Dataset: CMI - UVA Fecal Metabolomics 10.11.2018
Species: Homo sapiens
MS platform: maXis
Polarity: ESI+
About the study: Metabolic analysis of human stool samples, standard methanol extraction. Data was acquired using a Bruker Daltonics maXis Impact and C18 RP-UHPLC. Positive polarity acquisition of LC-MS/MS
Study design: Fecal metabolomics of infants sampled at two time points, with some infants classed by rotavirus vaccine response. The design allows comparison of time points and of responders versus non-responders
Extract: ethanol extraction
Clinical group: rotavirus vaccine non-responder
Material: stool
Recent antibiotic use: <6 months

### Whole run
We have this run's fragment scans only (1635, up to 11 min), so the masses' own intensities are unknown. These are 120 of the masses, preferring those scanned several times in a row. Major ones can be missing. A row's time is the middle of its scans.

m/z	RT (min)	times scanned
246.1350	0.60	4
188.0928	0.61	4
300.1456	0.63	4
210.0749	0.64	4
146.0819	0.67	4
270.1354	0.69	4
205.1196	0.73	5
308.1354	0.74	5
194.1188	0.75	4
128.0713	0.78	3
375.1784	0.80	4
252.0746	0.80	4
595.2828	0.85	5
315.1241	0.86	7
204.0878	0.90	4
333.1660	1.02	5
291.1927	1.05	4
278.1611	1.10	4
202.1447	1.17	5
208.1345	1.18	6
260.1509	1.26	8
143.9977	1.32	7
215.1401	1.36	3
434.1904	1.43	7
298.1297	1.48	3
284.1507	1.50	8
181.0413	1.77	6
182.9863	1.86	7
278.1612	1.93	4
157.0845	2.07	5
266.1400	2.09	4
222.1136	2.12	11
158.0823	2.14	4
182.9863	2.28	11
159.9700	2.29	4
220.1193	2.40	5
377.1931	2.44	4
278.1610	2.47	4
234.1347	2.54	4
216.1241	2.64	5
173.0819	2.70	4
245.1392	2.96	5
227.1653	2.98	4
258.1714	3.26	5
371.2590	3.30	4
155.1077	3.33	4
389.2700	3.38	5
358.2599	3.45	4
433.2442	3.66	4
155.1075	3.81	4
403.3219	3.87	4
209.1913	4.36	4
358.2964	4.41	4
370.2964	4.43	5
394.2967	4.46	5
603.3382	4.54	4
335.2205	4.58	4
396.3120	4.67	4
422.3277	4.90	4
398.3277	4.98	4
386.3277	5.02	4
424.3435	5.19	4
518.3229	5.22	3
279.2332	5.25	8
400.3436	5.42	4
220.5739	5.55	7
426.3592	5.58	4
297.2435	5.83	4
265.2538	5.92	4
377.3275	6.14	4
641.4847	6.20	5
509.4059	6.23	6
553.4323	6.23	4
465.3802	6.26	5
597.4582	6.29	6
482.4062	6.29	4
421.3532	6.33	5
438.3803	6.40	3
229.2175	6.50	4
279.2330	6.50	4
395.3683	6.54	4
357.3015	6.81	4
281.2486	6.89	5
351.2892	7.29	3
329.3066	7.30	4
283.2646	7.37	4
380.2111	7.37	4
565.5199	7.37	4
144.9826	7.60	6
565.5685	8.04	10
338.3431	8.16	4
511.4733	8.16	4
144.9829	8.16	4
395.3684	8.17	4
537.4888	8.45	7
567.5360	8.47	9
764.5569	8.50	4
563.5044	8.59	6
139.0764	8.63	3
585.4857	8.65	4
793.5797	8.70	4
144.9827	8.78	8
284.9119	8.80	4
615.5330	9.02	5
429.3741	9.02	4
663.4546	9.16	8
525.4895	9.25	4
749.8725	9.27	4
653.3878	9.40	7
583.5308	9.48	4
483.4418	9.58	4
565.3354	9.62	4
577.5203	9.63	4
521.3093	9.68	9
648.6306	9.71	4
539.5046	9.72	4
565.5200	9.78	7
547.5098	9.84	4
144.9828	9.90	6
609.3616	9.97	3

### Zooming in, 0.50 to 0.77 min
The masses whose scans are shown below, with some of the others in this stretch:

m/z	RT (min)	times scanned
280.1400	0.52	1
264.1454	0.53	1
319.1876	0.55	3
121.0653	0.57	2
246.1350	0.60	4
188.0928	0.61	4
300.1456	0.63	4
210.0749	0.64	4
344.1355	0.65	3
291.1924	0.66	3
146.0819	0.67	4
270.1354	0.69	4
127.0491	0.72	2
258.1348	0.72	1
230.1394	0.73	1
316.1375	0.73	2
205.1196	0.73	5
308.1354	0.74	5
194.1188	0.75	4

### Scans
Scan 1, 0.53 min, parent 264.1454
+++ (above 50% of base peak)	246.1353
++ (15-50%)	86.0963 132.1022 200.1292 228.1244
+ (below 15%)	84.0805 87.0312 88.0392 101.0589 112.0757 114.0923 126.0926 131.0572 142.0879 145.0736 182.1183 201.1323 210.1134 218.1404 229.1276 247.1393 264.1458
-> Peaks explained: 246.1353 C11H20NO5+, 228.1244 C11H18NO4+, 200.1292 C10H18NO3+, 132.1022 C6H14NO2+. C11H22NO6+; most likely C11H21NO6 as [M+H]+. No structure assigned. (p = 0.92). Likely class: Carboxylic acids and derivatives.
Possible structures for C11H21NO6 [M+H]+ (probability):
- CC(C)CC(NCC(=O)C(O)C(O)CO)C(=O)O 0.08
- CC(C)CC(NC1OC(CO)C(O)C1O)C(=O)O (in silico) 0.03
- CC(C)CC(NC(=O)CC(O)C(O)CO)C(=O)O (in silico) 0.03
- none of these 0.86

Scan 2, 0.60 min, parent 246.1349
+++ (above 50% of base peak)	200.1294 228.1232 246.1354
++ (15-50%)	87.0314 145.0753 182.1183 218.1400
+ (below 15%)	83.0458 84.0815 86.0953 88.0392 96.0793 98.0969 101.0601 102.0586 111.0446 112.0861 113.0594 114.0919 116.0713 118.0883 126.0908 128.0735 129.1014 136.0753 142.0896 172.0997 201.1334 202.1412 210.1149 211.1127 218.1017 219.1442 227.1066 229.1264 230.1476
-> Elutes with scan 1, and together they fit one molecule, C11H21NO6, as [M+H]+ there and [M+H-H2O]+ here. The ion is then C11H20NO5+.

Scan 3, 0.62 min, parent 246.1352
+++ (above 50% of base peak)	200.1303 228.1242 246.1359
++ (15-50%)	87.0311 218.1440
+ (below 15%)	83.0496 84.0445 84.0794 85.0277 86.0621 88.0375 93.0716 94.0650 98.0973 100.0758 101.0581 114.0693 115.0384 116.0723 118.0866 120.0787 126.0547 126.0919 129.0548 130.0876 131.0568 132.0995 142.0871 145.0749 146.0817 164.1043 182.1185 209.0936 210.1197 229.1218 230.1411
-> Appears at about the same time as scan 1, and together they fit one molecule, C11H21NO6, as [M+H]+ there and [M+H-H2O]+ here. That would make the ion C11H20NO5+.

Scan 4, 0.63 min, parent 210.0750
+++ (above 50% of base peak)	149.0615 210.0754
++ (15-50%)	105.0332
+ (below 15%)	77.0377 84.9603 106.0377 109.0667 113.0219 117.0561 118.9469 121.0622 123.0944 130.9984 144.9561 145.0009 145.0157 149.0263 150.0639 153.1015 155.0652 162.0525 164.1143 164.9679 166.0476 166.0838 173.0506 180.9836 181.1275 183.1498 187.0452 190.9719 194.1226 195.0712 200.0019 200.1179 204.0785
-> Mass differences fit CO2 to 166.0838. Ion formula probably C8H13NNaO4+. Another ion of the same compound would help confirm this.

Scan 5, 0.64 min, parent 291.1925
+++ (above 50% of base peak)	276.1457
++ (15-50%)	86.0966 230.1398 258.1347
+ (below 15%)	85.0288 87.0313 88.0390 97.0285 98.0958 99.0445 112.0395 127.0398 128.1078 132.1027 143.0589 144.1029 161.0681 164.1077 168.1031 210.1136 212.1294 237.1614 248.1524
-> Low-mass fragments fit 132.1027 C6H14NO2+, 128.1078 C7H14NO+, 88.0390 C3H6NO2+, 86.0966 C5H12N+. Often a marker: 86.0966 (leucine or isoleucine immonium); isomers are possible.

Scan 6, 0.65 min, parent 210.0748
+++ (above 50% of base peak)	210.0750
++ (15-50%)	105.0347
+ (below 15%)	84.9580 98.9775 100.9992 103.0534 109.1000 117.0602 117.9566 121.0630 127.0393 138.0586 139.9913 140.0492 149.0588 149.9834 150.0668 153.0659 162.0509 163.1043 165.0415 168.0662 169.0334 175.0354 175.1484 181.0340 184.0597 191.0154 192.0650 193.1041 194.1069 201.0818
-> Mass differences fit H2O to 192.0650. C8H13NNaO4+; most likely C8H13NO4 as [M+Na]+. No structure assigned. Another ion of the same compound would help confirm this. (p = 0.72)

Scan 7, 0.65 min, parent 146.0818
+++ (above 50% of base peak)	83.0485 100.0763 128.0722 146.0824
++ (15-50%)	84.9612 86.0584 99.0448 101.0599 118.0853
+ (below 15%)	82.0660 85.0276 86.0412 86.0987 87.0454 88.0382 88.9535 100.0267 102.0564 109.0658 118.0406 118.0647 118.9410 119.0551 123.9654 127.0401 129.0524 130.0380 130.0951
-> Mass differences fit H2O to 128.0722, CH3NO to 101.0599, CH2O2 to 100.0763. The ion is C6H12NO3+. A better scan would help confirm this.

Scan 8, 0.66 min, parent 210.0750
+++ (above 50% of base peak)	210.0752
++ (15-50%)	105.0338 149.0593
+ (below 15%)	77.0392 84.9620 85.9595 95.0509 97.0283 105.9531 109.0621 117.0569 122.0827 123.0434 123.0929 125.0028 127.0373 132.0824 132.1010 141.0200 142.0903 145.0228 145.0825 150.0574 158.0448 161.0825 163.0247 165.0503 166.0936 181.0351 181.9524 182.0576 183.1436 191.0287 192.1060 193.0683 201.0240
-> The ion is C8H13NNaO4+. Another ion of the same compound would help confirm this.

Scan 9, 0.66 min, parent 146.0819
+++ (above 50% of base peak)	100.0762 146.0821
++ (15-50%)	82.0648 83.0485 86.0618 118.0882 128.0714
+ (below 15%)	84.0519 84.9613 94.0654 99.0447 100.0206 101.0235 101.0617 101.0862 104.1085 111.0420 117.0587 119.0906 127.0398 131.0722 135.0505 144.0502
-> Mass differences fit H2O to 128.0714, CH2O2 to 100.0762, CH2O2 + H2O to 82.0648. C6H12NO3+; most likely C6H11NO3 as [M+H]+. No structure assigned. A better scan would help confirm this. (p = 0.72)

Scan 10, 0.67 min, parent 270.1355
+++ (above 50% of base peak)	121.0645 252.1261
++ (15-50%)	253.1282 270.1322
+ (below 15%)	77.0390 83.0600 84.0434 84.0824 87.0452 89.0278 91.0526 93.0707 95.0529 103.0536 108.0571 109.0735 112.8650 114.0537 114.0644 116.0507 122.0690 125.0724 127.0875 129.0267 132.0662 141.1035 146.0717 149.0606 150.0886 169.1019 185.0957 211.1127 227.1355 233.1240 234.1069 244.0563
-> Ion formula probably C13H20NO5+. A better scan would help confirm this.

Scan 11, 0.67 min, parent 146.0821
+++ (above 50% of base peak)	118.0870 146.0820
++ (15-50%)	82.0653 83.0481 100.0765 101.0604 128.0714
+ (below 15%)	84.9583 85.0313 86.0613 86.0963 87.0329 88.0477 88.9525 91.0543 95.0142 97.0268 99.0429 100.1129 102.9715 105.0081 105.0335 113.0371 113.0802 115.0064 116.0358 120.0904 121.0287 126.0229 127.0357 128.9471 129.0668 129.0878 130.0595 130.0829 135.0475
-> Mass differences fit H2O to 128.0714, CO to 118.0870, CH2O2 to 100.0765, CH2O2 + H2O to 82.0653. C6H12NO3+; most likely C6H11NO3 as [M+H]+. No structure assigned. A better scan would help confirm this. (p = 0.72)

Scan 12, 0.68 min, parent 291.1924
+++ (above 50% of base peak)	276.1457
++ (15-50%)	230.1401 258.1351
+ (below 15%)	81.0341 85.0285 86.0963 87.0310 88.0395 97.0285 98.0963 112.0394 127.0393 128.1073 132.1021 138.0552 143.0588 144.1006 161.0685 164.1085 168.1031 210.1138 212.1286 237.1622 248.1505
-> Low-mass fragments fit 98.0963 C6H12N+, 88.0395 C3H6NO2+, 86.0963 C5H12N+.

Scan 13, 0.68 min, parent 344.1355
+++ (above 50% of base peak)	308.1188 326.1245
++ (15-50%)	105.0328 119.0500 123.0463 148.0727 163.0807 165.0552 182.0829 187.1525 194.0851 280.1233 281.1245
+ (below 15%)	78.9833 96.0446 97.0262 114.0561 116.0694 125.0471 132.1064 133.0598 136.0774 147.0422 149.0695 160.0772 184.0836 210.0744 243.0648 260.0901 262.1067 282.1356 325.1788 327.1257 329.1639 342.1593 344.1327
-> Mass differences fit H2O to 326.1245, C6H10O5 to 182.0829. Fragments: 326.1245 C15H20NO7+, 182.0829 C9H12NO3+. Ion formula probably C15H22NO8+. (p = 0.83).
Possible structures for C15H21NO8 [M+H]+ (probability):
- N-(1-deoxy-fructopyranos-1-yl)-tyrosine betaine, O=C(O)C(Cc1ccc(O)cc1)NCC1(O)OCC(O)C(O)C1O 0.08
- O=C(O)C(Cc1ccc(O)cc1)NCC(=O)C(O)C(O)C(O)CO 0.03
- none of these 0.89

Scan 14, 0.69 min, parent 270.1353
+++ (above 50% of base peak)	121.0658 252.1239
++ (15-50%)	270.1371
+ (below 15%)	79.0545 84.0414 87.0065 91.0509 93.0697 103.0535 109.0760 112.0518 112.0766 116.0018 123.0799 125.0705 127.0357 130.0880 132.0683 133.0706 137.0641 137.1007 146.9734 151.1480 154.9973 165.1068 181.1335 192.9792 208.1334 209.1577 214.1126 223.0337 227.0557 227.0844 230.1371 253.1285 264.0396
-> Mass differences fit H2O to 252.1239. C13H20NO5+; most likely C13H19NO5 as [M+H]+. No structure assigned. A better scan would help confirm this. (p = 0.88)

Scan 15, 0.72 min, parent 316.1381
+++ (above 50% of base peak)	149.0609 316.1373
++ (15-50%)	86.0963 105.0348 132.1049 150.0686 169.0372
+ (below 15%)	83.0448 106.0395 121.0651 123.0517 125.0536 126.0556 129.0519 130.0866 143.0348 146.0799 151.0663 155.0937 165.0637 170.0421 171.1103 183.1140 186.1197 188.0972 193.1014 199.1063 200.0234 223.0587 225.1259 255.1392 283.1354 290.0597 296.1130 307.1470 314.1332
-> Low-mass fragments fit 126.0556 C6H8NO2+, 86.0963 C5H12N+. Often a marker: 86.0963 (leucine or isoleucine immonium); isomers are possible.

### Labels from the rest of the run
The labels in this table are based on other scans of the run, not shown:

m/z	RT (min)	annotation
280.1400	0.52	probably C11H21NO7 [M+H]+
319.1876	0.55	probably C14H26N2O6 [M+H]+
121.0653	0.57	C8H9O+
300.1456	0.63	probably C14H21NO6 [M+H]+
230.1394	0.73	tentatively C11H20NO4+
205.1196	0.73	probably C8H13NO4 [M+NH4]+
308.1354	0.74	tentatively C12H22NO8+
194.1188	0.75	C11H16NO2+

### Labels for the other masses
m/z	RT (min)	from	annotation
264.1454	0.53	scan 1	probably C11H21NO6 [M+H]+
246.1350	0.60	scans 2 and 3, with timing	probably [M+H-H2O]+ of the molecule that gives 264.1454 (C11H21NO6)
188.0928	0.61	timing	probably [M+H]+ of the molecule that gives 210.0749 (C8H13NO4)
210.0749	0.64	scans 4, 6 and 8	probably C8H13NO4 [M+Na]+
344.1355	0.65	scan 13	tentatively C15H22NO8+
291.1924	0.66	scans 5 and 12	unknown
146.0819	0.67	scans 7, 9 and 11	probably C6H11NO3 [M+H]+
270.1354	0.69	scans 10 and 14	probably C13H19NO5 [M+H]+
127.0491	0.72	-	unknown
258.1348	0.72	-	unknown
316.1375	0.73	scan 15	unknown

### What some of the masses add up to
- At 0.53 min, 2 masses probably come from one molecule, C11H21NO6: 264.1454 [M+H]+ and 246.1350 [M+H-H2O]+.
- At 0.64 min, 2 masses probably come from one molecule, C8H13NO4: 210.0749 [M+Na]+ and 188.0928 [M+H]+.